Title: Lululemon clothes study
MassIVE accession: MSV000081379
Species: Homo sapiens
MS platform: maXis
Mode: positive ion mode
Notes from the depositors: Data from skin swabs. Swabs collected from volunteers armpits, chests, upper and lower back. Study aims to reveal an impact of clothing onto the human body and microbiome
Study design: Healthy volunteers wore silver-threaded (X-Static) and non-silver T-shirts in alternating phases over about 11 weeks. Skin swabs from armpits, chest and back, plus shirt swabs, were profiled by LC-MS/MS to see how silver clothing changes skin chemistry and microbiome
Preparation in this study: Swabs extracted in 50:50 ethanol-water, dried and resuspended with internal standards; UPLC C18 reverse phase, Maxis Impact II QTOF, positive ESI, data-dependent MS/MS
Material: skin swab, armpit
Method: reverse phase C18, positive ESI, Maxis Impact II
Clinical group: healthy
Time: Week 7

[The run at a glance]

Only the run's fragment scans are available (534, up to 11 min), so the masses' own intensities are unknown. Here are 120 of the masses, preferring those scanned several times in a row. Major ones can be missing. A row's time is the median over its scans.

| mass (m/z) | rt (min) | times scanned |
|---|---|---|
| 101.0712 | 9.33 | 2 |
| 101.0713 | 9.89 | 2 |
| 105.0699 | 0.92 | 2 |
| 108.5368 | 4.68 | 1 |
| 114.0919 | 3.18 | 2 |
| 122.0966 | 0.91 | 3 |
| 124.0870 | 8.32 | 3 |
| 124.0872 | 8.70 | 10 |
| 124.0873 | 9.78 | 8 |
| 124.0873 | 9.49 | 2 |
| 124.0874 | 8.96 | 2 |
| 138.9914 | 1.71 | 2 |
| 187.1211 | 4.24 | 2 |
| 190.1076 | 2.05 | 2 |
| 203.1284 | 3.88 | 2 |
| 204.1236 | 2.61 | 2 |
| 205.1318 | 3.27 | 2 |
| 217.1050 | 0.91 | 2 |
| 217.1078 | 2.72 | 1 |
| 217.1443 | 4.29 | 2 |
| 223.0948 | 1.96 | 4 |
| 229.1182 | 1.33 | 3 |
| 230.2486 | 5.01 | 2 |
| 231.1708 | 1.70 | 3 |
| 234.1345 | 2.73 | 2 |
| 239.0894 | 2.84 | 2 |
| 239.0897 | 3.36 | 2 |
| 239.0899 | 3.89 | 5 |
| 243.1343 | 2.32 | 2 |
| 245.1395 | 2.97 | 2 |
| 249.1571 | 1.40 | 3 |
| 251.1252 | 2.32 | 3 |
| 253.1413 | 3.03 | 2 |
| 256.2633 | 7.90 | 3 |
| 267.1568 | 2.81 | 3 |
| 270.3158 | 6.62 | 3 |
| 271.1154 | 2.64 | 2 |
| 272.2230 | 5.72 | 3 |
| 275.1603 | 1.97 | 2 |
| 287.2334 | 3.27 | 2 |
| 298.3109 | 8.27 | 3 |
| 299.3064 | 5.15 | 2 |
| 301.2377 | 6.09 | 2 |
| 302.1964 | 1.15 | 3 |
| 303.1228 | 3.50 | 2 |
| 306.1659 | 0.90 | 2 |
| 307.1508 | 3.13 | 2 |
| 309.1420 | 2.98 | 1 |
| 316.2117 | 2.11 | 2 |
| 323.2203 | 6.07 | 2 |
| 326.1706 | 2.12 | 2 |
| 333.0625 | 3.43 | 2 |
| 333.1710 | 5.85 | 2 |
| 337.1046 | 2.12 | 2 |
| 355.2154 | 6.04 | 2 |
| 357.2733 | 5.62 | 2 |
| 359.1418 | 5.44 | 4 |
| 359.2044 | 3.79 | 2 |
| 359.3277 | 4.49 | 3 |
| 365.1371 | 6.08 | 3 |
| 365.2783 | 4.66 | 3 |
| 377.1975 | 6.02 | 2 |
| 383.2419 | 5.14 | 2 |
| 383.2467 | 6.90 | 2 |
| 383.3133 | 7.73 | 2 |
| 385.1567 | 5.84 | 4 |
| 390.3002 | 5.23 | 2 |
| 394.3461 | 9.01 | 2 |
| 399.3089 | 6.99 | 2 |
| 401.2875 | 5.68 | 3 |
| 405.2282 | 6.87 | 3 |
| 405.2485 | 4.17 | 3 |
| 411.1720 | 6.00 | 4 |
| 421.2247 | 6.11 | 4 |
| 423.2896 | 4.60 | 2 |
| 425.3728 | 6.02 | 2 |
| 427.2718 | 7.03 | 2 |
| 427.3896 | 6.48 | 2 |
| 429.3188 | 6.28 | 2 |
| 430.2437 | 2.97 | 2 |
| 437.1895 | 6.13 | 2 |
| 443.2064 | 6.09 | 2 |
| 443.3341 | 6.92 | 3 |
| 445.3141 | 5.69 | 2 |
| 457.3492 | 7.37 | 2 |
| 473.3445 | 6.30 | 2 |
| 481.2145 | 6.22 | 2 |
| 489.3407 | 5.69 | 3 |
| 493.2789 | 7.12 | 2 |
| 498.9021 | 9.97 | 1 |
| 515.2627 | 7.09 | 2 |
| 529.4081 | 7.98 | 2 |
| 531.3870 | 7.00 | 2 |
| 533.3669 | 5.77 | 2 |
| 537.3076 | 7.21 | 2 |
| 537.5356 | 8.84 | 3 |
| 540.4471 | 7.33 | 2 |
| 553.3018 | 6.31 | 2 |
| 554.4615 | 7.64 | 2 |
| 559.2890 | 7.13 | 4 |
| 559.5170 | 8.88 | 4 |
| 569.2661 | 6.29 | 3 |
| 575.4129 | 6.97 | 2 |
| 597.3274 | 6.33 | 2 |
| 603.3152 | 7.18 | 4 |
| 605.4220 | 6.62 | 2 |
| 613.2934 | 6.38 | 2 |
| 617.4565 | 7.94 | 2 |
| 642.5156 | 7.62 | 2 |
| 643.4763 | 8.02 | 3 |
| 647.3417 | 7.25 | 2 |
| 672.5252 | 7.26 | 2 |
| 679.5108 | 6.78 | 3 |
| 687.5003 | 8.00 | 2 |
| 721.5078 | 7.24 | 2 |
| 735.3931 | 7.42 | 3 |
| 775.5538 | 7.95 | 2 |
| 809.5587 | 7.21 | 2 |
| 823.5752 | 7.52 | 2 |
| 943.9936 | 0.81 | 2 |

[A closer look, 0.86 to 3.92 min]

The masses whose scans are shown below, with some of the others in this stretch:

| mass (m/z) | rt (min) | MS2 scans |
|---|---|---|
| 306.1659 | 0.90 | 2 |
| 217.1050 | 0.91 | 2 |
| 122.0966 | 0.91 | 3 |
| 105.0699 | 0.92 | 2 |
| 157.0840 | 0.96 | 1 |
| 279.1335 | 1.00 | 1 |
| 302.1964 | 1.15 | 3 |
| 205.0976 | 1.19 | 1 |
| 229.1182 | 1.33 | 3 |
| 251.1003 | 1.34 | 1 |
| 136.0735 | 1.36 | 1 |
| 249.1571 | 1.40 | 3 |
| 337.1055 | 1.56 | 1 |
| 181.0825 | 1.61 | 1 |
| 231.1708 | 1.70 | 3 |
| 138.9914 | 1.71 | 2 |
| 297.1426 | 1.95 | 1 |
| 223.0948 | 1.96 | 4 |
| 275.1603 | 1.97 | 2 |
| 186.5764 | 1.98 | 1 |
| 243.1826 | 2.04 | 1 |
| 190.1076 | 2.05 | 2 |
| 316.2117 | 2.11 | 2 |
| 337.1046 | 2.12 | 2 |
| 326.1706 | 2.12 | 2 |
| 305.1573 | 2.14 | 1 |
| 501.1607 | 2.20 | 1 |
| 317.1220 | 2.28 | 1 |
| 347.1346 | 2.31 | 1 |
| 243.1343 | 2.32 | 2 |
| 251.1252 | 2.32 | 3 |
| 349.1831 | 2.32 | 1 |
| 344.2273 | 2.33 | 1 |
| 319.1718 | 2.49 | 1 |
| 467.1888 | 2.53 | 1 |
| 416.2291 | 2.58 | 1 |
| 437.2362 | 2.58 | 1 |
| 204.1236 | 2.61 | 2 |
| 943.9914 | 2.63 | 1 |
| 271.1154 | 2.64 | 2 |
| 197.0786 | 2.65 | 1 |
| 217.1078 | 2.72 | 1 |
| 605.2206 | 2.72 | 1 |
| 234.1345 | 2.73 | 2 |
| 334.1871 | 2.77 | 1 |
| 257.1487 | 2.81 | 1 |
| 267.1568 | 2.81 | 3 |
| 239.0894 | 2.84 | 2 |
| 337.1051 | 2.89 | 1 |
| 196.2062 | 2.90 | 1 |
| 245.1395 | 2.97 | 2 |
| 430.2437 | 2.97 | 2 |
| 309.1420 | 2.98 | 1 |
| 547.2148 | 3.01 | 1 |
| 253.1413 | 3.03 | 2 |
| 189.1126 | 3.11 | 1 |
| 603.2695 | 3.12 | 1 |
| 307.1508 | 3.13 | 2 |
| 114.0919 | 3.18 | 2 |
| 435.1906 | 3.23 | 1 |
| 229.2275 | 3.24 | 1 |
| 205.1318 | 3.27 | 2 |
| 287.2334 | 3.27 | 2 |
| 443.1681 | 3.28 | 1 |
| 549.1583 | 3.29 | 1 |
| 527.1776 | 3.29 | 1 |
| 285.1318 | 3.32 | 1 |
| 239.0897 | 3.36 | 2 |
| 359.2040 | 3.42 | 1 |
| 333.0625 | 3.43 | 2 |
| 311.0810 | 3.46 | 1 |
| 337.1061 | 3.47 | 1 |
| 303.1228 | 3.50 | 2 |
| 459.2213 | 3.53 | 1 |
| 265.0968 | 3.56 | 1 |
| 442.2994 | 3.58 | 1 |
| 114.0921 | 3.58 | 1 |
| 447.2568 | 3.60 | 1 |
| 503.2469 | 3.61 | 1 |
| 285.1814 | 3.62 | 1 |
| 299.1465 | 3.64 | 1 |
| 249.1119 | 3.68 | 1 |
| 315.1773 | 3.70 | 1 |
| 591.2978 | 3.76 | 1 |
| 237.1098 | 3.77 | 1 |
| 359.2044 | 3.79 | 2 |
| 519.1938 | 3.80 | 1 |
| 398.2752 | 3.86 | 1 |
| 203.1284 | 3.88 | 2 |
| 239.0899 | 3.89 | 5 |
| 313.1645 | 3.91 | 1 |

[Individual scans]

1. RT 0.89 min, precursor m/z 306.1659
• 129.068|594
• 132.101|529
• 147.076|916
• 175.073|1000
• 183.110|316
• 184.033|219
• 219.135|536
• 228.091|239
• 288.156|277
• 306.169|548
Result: C12H24N3O6+; most likely C12H23N3O6 as [M+H]+. No structure assigned. Estimated probability 0.93. Likely class: Polypeptides.
Peak formulas, by exact mass:
- 306.169 = precursor
- 288.156 = C12H22N3O5+ loss of H2O
- 219.135 = C9H19N2O4+ loss of C3H5NO2
- 175.073 = C6H11N2O4+ loss of C6H13NO2
- 147.076 = C5H11N2O3+ loss of C7H13NO3
- 132.101 = C6H14NO2+ loss of C6H10N2O4

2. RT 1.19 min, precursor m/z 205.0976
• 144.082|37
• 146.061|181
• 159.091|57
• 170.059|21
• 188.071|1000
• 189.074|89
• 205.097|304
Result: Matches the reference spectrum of Tryptophan. Formula C11H12N2O2, ion [M+H]+, structure NC(Cc1c[nH]c2ccccc12)C(=O)O. Could also be O=C(O)CNCc1c[nH]c2ccccc12.
Peak formulas, by exact mass:
- 205.097 = precursor
- 188.071 = C11H10NO2+ loss of NH3
- 170.059 = C11H8NO+ loss of H2O + NH3
- 159.091 = C10H11N2+ loss of CH2O2
- 146.061 = C9H8NO+ loss of C2H5NO
- 144.082 = C10H10N+ loss of CH3NO2

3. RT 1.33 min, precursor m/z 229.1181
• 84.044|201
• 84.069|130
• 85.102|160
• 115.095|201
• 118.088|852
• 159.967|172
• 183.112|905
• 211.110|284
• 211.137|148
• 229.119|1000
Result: C10H17N2O4+; most likely C10H16N2O4 as [M+H]+. No structure assigned. Estimated probability 0.98. Likely class: Carboxylic acids and derivatives.
Peak formulas, by exact mass:
- 229.119 = precursor
- 211.110 = C10H15N2O3+ loss of H2O
- 183.112 = C9H15N2O2+ loss of CH2O2
- 118.088 = C5H12NO2+ loss of C5H5NO2
- 85.102 = C6H13+ loss of C4H4N2O4
- 84.044 = C4H6NO+ loss of C6H11NO3
Candidates for C10H16N2O4 [M+H]+, with the chance of each:
- Pyroglutamylvaline, CC(C)C(NC(=O)C1CCC(=O)N1)C(=O)O (0.38)
- not listed (0.62)

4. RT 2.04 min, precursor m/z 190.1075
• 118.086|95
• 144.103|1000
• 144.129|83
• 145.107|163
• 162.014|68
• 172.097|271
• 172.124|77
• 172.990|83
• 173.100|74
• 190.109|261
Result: Ion formula C8H16NO4+; adduct and structure open. Estimated probability 1.00. Likely class: Carboxylic acids and derivatives.
Peak formulas, by exact mass:
- 190.109 = precursor
- 172.097 = C8H14NO3+ loss of H2O
- 144.103 = C7H14NO2+ loss of CH2O2
- 118.086 = C5H12NO2+ loss of C3H4O2

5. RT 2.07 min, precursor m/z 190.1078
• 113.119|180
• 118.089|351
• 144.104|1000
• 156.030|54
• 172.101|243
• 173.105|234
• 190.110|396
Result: Ion formula C8H16NO4+; adduct and structure open. Estimated probability 1.00. Likely class: Carboxylic acids and derivatives.
Peak formulas, by exact mass:
- 144.104 = C7H14NO2+ loss of CH2O2

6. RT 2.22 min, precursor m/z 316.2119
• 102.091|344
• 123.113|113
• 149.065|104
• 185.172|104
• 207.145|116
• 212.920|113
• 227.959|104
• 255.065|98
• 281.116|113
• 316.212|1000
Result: Ion formula C16H30NO5+; adduct and structure open. This scan alone may not settle the call.

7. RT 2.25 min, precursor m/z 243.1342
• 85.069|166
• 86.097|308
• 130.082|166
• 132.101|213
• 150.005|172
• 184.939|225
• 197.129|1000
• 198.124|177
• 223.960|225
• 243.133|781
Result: C11H19N2O4+; most likely C11H18N2O4 as [M+H]+. No structure assigned.

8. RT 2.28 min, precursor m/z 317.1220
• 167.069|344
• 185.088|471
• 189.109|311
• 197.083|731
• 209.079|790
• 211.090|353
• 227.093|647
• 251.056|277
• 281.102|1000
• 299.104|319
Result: Best ion formula, uncertain: C14H21O8+. This scan alone may not settle the call. Estimated probability 0.81.
Peak formulas, by exact mass:
- 281.102 = C14H17O6+ loss of 2 H2O
- 251.056 = C12H11O6+
- 227.093 = C11H15O5+ loss of C3H6O3
- 209.079 = C11H13O4+ loss of C3H8O4
- 197.083 = C10H13O4+ loss of C4H8O4
- 167.069 = C9H11O3+ loss of C5H10O5

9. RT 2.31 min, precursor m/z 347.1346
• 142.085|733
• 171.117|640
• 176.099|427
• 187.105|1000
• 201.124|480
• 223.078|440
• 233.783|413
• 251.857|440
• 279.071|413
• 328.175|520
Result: Best ion formula, uncertain: C15H23O9+. This scan alone may not settle the call. Some main peaks are unassigned, so the spectrum may be mixed.

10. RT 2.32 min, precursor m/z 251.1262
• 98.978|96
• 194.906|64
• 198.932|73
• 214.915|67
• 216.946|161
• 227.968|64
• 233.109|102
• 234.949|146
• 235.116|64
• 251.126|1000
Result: Best ion formula, uncertain: C12H20NaO4+. This scan alone may not settle the call.

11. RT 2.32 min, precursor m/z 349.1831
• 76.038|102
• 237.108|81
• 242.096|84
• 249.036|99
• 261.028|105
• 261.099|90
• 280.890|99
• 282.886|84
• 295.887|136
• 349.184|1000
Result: Best ion formula, uncertain: C14H30NaO8+. This ion alone may not settle the call.

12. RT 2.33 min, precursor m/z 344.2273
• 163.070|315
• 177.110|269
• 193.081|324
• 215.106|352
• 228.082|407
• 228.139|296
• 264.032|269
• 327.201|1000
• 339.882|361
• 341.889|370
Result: Ion formula C14H34NO8+; adduct and structure open. This scan alone may not settle the call.

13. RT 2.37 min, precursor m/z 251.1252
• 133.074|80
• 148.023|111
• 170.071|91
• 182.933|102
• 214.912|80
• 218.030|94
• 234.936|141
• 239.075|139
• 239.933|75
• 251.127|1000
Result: Best ion formula, uncertain: C12H20NaO4+. This scan alone may not settle the call.

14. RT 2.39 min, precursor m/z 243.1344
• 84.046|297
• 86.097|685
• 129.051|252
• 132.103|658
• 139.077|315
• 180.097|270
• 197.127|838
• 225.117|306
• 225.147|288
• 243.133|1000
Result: Best ion formula, uncertain: C11H19N2O4+. Estimated probability 0.60. Likely class: Carboxylic acids and derivatives.
Peak formulas, by exact mass:
- 243.133 = precursor
- 197.127 = C10H17N2O2+ loss of CH2O2
- 139.077 = C8H11O2+ loss of C3H8N2O2
- 132.103 = C6H14NO2+ loss of C5H5NO2
- 86.097 = C5H12N+ loss of C6H7NO4
- 84.046 = C4H6NO+ loss of C7H13NO3
Candidates for C11H18N2O4 [M+H]+, with the chance of each:
- Pyroglutamylleucine, CC(C)CC(NC(=O)C1CCC(=O)N1)C(=O)O (0.38)
- PyroglutamylIsoleucine, CCC(C)C(NC(=O)C1CCC(=O)N1)C(=O)O (0.03)
- not listed (0.59)

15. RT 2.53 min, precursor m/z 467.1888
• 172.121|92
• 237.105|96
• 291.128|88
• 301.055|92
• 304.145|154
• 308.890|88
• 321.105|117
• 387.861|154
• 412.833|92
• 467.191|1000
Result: Best ion formula, uncertain: C21H32NaO10+. This ion alone may not settle the call.

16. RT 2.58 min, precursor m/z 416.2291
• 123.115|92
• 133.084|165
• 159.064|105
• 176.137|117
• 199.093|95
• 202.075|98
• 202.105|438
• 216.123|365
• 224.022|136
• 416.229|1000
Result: Ion formula C20H34NO8+; adduct and structure open. This scan alone may not settle the call.

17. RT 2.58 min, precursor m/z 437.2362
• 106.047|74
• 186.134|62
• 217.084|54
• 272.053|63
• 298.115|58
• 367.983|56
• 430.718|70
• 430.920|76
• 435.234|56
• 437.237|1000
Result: Ion formula C18H38NaO10+; adduct and structure open. This ion alone may not settle the call.

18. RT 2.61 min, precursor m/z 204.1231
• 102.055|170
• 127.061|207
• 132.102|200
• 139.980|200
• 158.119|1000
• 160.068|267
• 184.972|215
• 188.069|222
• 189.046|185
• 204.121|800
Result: Best ion formula, uncertain: C9H18NO4+.

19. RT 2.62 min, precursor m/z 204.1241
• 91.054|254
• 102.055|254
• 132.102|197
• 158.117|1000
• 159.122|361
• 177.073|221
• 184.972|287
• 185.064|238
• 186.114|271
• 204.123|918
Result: Ion formula C9H18NO4+; adduct and structure open. This scan alone may not settle the call. Estimated probability 0.96.
Peak formulas, by exact mass:
- 204.123 = precursor
- 186.114 = C9H16NO3+ loss of H2O
- 158.117 = C8H16NO2+ loss of CH2O2
- 132.102 = C6H14NO2+ loss of C3H4O2
- 102.055 = C4H8NO2+ loss of C5H10O2
- 91.054 = C7H7+

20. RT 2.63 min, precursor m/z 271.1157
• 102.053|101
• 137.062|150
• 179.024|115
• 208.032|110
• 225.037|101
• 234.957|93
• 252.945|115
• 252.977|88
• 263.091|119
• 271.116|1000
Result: Ion formula C11H20NaO6+; adduct and structure open. This ion alone may not settle the call.

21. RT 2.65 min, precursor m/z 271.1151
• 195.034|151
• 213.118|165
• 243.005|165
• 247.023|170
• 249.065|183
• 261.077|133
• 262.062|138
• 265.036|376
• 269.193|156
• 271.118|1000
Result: Best ion formula, uncertain: C11H20NaO6+. This ion alone may not settle the call. Some main peaks are unassigned, so the spectrum may be mixed.

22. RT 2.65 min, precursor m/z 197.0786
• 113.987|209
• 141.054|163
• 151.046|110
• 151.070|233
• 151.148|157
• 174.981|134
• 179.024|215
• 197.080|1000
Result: Ion formula C8H14NaO4+; adduct and structure open. This scan alone may not settle the call.

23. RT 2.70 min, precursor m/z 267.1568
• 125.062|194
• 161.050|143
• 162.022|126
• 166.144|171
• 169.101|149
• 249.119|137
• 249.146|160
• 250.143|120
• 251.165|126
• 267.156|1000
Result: Ion formula C15H23O4+; adduct and structure open. This scan alone may not settle the call.

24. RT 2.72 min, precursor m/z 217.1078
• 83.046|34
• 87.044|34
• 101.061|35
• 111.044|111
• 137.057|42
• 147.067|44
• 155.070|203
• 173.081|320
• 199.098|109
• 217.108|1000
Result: [M+H]+ of C10H16O5; best candidate, uncertain: Lactone G (AA-DEG), O=C1CCCCC(=O)OCCOCCO1. This scan alone may not settle the call. Estimated probability 0.58.
Peak formulas, by exact mass:
- 217.108 = precursor
- 199.098 = C10H15O4+ loss of H2O
- 173.081 = C8H13O4+ loss of C2H4O
- 155.070 = C8H11O3+ loss of C2H6O2
- 147.067 = C6H11O4+ loss of C4H6O
- 111.044 = C6H7O2+ loss of C4H10O3
- 101.061 = C5H9O2+ loss of C5H8O3
- 87.044 = C4H7O2+ loss of C6H10O3
Candidates for C10H16O5 [M+H]+, with the chance of each:
- Lactone G (AA-DEG), O=C1CCCCC(=O)OCCOCCO1 (0.58)
- not listed (0.42)

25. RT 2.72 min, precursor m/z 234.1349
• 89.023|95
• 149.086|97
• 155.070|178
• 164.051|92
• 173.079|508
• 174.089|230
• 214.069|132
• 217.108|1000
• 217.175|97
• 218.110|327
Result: Comes out with scan 24, and the two masses fit one molecule, C10H16O5, as [M+H]+ there and [M+NH4]+ here. [M+NH4]+ of C10H16O5; best candidate, uncertain: Lactone G (AA-DEG), O=C1CCCCC(=O)OCCOCCO1. Estimated probability 0.61.
Peak formulas, by exact mass:
- 217.108 = C10H17O5+ loss of NH3
- 173.079 = C8H13O4+ loss of C2H7NO
- 155.070 = C8H11O3+
- 89.023 = C3H5O3+ loss of C7H15NO2
Candidates for C10H16O5 [M+NH4]+, with the chance of each:
- Lactone G (AA-DEG), O=C1CCCCC(=O)OCCOCCO1 (0.61)
- 6-(2-ethenoxyethoxy)-6-oxohexanoic acid, C=COCCOC(=O)CCCCC(=O)O (0.03)
- not listed (0.36)

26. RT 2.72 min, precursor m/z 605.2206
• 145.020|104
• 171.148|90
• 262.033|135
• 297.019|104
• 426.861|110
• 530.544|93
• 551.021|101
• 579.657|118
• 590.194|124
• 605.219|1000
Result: Best ion formula, uncertain: C28H38NaO13+. This scan alone may not settle the call.

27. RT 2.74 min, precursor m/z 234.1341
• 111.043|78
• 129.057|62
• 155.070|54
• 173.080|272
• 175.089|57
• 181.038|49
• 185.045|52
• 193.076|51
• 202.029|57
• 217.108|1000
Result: Appears at about the same time as scan 24, and together they fit one molecule, C10H16O5, as [M+H]+ there and [M+NH4]+ here. The ion is then C10H20NO5+.
Peak formulas, by exact mass:
- 217.108 = C10H17O5+ loss of NH3
- 173.080 = C8H13O4+ loss of C2H7NO
- 155.070 = C8H11O3+
- 111.043 = C6H7O2+

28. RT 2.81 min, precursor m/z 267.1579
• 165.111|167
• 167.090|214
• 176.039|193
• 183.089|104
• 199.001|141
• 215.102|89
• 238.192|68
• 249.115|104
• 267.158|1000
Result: Best ion formula, uncertain: C15H23O4+. This scan alone may not settle the call.

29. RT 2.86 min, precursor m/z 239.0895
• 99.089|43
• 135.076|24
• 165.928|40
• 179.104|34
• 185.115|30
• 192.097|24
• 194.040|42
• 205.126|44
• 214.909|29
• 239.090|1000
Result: Best ion formula, uncertain: C10H16NaO5+. This ion alone may not settle the call.

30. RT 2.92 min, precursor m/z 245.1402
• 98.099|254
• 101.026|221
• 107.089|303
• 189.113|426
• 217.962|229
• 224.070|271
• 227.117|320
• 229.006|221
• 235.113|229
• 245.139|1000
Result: Best ion formula, uncertain: C12H21O5+. This scan alone may not settle the call. Some main peaks are unassigned, so the spectrum may be mixed.

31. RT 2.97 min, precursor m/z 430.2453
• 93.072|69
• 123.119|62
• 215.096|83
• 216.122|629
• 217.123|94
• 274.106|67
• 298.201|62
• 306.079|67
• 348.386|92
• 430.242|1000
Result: [M+H]+ of C21H35NO8; best candidate, uncertain: COC(=O)CCC(=O)OCCN1C(C)(C)CC(OC(=O)CCC(=O)OC)CC1(C)C. This scan alone may not settle the call. Estimated probability 0.56.
Peak formulas, by exact mass:
- 430.242 = precursor
- 298.201 = C16H28NO4+ loss of C5H8O4
- 216.122 = C10H18NO4+
Candidates for C21H35NO8 [M+H]+, with the chance of each:
- COC(=O)CCC(=O)OCCN1C(C)(C)CC(OC(=O)CCC(=O)OC)CC1(C)C (0.56)
- not listed (0.44)

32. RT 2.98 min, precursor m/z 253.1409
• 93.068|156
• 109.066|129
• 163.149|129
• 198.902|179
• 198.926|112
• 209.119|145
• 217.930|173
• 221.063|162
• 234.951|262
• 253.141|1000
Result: Best ion formula, uncertain: C12H22NaO4+. This scan alone may not settle the call.

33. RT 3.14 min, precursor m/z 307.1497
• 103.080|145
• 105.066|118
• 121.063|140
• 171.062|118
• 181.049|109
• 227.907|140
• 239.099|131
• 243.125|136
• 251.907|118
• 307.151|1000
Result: Best ion formula, uncertain: C17H23O5+. This scan alone may not settle the call.

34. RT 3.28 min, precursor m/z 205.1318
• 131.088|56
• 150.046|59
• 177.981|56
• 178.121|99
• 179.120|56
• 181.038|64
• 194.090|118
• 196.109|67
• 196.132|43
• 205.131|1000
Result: Best ion formula, uncertain: C10H18N2NaO+. This scan alone may not settle the call.

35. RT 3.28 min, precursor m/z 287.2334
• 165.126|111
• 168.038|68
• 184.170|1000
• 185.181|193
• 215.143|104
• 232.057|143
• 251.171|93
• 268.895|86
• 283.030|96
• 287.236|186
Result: [M+H]+ of C15H30N2O3, probably carboxymethyl-dimethyl-[3-(octanoylamino)propyl]azanium, CCCCCCCC(=O)NCCC[N+](C)(C)CC(=O)[O-]. This scan alone may not settle the call. Estimated probability 0.77.
Peak formulas, by exact mass:
- 287.236 = precursor
- 184.170 = C11H22NO+ loss of C4H9NO2
Candidates for C15H30N2O3 [M+H]+, with the chance of each:
- carboxymethyl-dimethyl-[3-(octanoylamino)propyl]azanium, CCCCCCCC(=O)NCCC[N+](C)(C)CC(=O)[O-] (0.77)
- not listed (0.23)

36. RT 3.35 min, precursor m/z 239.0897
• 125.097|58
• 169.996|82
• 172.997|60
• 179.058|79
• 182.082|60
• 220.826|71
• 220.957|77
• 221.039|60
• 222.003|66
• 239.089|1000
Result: Best ion formula, uncertain: C10H16NaO5+. This ion alone may not settle the call.

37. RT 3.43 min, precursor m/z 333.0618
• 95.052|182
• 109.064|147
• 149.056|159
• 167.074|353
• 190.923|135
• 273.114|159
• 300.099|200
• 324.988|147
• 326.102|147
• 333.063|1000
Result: Ion formula C12H14N4NaO4S+; adduct and structure open. This ion alone may not settle the call.

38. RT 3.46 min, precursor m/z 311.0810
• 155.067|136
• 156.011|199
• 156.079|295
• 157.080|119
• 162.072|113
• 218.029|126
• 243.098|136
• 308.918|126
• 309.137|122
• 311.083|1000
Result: Tentatively Sulfadimethoxine, COc1cc(NS(=O)(=O)c2ccc(N)cc2)nc(OC)n1 or a related isomer (C12H14N4O4S, [M+H]+).

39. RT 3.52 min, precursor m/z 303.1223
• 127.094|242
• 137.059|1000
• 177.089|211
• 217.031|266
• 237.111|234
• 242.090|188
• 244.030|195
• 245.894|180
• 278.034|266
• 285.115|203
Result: Best ion formula, uncertain: C17H19O5+. This scan alone may not settle the call.

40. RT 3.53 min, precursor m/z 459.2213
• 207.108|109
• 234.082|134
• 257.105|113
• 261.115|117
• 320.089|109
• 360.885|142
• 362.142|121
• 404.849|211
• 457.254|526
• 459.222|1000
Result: Ion formula C20H36NaO10+; adduct and structure open. This ion alone may not settle the call. Some main peaks are unassigned, so the spectrum may be mixed.

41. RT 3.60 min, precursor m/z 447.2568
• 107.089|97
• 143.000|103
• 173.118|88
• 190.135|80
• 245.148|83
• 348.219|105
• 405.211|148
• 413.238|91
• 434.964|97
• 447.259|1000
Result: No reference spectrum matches. No formula scored well. Losses from the precursor: C3H6 to 405.211.

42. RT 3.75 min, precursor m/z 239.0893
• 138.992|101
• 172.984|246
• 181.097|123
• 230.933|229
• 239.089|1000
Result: Best ion formula, uncertain: C10H16NaO5+. This ion alone may not settle the call.

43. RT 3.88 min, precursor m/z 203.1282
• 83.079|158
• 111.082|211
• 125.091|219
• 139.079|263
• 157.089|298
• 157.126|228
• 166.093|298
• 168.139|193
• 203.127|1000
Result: Ion formula C10H19O4+; adduct and structure open. This scan alone may not settle the call.

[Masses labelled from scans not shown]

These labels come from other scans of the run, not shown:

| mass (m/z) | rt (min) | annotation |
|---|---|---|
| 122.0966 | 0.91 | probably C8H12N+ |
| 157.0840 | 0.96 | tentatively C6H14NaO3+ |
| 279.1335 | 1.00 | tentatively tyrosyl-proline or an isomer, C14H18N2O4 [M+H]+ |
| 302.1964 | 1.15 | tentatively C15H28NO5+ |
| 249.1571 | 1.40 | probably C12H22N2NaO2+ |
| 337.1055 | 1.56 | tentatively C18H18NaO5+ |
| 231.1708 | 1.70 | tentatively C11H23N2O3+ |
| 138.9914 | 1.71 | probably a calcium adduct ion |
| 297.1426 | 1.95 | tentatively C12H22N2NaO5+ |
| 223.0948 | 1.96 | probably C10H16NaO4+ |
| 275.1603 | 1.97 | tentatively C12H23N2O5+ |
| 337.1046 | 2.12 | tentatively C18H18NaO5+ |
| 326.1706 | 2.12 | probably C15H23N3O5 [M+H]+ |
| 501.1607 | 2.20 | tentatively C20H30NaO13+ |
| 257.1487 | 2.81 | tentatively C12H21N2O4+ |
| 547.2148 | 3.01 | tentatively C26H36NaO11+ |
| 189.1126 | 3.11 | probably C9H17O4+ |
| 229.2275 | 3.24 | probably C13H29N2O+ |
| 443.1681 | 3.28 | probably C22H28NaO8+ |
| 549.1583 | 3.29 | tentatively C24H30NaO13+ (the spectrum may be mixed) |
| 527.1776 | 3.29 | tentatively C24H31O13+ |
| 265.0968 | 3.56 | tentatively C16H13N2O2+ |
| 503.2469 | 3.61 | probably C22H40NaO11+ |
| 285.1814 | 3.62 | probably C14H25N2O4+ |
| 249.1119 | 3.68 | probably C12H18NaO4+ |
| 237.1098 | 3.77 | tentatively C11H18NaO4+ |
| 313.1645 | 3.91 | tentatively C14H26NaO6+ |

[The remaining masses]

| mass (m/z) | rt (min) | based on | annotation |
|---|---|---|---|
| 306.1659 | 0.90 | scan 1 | probably C12H23N3O6 [M+H]+ |
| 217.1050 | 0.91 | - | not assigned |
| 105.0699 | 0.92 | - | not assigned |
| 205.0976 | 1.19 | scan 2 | putatively Tryptophan or an isomer, C11H12N2O2 [M+H]+ |
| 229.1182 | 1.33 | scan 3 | probably C10H16N2O4 [M+H]+ |
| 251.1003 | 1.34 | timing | probably [M+Na]+ of the molecule that gives 229.1182 (C10H16N2O4) |
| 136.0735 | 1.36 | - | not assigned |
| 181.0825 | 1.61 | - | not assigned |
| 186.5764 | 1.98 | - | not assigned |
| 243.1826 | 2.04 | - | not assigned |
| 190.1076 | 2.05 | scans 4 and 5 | C8H16NO4+ |
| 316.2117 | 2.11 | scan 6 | probably C16H30NO5+ |
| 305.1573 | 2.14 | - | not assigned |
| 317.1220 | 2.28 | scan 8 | tentatively C14H21O8+ |
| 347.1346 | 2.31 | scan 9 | tentatively C15H23O9+ (the spectrum may be mixed) |
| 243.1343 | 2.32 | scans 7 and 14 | probably C11H18N2O4 [M+H]+ |
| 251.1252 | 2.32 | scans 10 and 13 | tentatively C12H20NaO4+ |
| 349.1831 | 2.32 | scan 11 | tentatively C14H30NaO8+ |
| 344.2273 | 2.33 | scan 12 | probably C14H34NO8+ |
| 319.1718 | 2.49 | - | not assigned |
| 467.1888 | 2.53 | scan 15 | tentatively C21H32NaO10+ |
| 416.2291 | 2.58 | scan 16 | probably C20H34NO8+ |
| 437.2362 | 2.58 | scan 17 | probably C18H38NaO10+ |
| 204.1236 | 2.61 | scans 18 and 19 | tentatively C9H18NO4+ |
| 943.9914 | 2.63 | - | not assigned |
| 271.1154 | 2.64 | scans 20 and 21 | probably C11H20NaO6+ |
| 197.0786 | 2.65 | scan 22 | probably C8H14NaO4+ |
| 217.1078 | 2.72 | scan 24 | tentatively Lactone G (AA-DEG), C10H16O5 [M+H]+, usually a lab contaminant |
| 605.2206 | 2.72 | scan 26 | tentatively C28H38NaO13+ |
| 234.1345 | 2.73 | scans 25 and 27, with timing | probably [M+NH4]+ of the molecule that gives 217.1078 (tentatively Lactone G (AA-DEG)), usually a lab contaminant |
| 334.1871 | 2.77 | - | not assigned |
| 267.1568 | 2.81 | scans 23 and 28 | probably C15H23O4+ |
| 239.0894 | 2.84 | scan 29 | tentatively C10H16NaO5+ |
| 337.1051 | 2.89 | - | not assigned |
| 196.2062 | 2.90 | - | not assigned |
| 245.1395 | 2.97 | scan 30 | tentatively C12H21O5+ (the spectrum may be mixed) |
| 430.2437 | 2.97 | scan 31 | tentatively COC(=O)CCC(=O)OCCN1C(C)(C)CC(OC(=O)CCC(=O)OC)CC1(C)C, C21H35NO8 [M+H]+, usually a lab contaminant |
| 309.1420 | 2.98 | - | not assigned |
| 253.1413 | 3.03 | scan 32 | tentatively C12H22NaO4+ |
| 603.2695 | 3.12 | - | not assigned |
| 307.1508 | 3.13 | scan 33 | tentatively C17H23O5+ |
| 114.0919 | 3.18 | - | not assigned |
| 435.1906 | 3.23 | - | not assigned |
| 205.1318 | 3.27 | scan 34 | tentatively C10H18N2NaO+ |
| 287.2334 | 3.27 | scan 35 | likely carboxymethyl-dimethyl-[3-(octanoylamino)propyl]azanium, C15H30N2O3 [M+H]+, usually a lab contaminant |
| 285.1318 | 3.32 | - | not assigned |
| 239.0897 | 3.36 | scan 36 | tentatively C10H16NaO5+ |
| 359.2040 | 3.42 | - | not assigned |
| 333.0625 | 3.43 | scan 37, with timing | probably [M+Na]+ of the molecule that gives 311.0810 (tentatively Sulfadimethoxine or an isomer), often an added standard |
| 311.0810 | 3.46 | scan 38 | tentatively Sulfadimethoxine or an isomer, C12H14N4O4S [M+H]+, often an added standard |
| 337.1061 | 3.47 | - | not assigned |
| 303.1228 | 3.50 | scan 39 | tentatively C17H19O5+ |
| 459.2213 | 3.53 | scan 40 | probably C20H36NaO10+ (the spectrum may be mixed) |
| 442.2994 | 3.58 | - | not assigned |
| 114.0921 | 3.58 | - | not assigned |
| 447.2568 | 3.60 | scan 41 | not assigned |
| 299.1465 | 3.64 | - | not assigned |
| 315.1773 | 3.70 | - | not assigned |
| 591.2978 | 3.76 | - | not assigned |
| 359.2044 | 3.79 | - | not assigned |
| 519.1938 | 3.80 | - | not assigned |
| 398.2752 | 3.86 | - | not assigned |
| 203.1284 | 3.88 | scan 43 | probably C10H19O4+ |
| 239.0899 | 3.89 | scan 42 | tentatively C10H16NaO5+ |

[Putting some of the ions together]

- At 1.33 min, 2 masses probably come from one molecule, C10H16N2O4: 229.1182 [M+H]+ and 251.1003 [M+Na]+.
- At 2.72 min, 2 masses probably come from one molecule, tentatively Lactone G (AA-DEG) (C10H16O5), usually a lab contaminant: 217.1078 [M+H]+ and 234.1345 [M+NH4]+.
- At 3.46 min, 2 masses probably come from one molecule, tentatively Sulfadimethoxine or an isomer (C12H14N4O4S), often an added standard: 311.0810 [M+H]+ and 333.0625 [M+Na]+.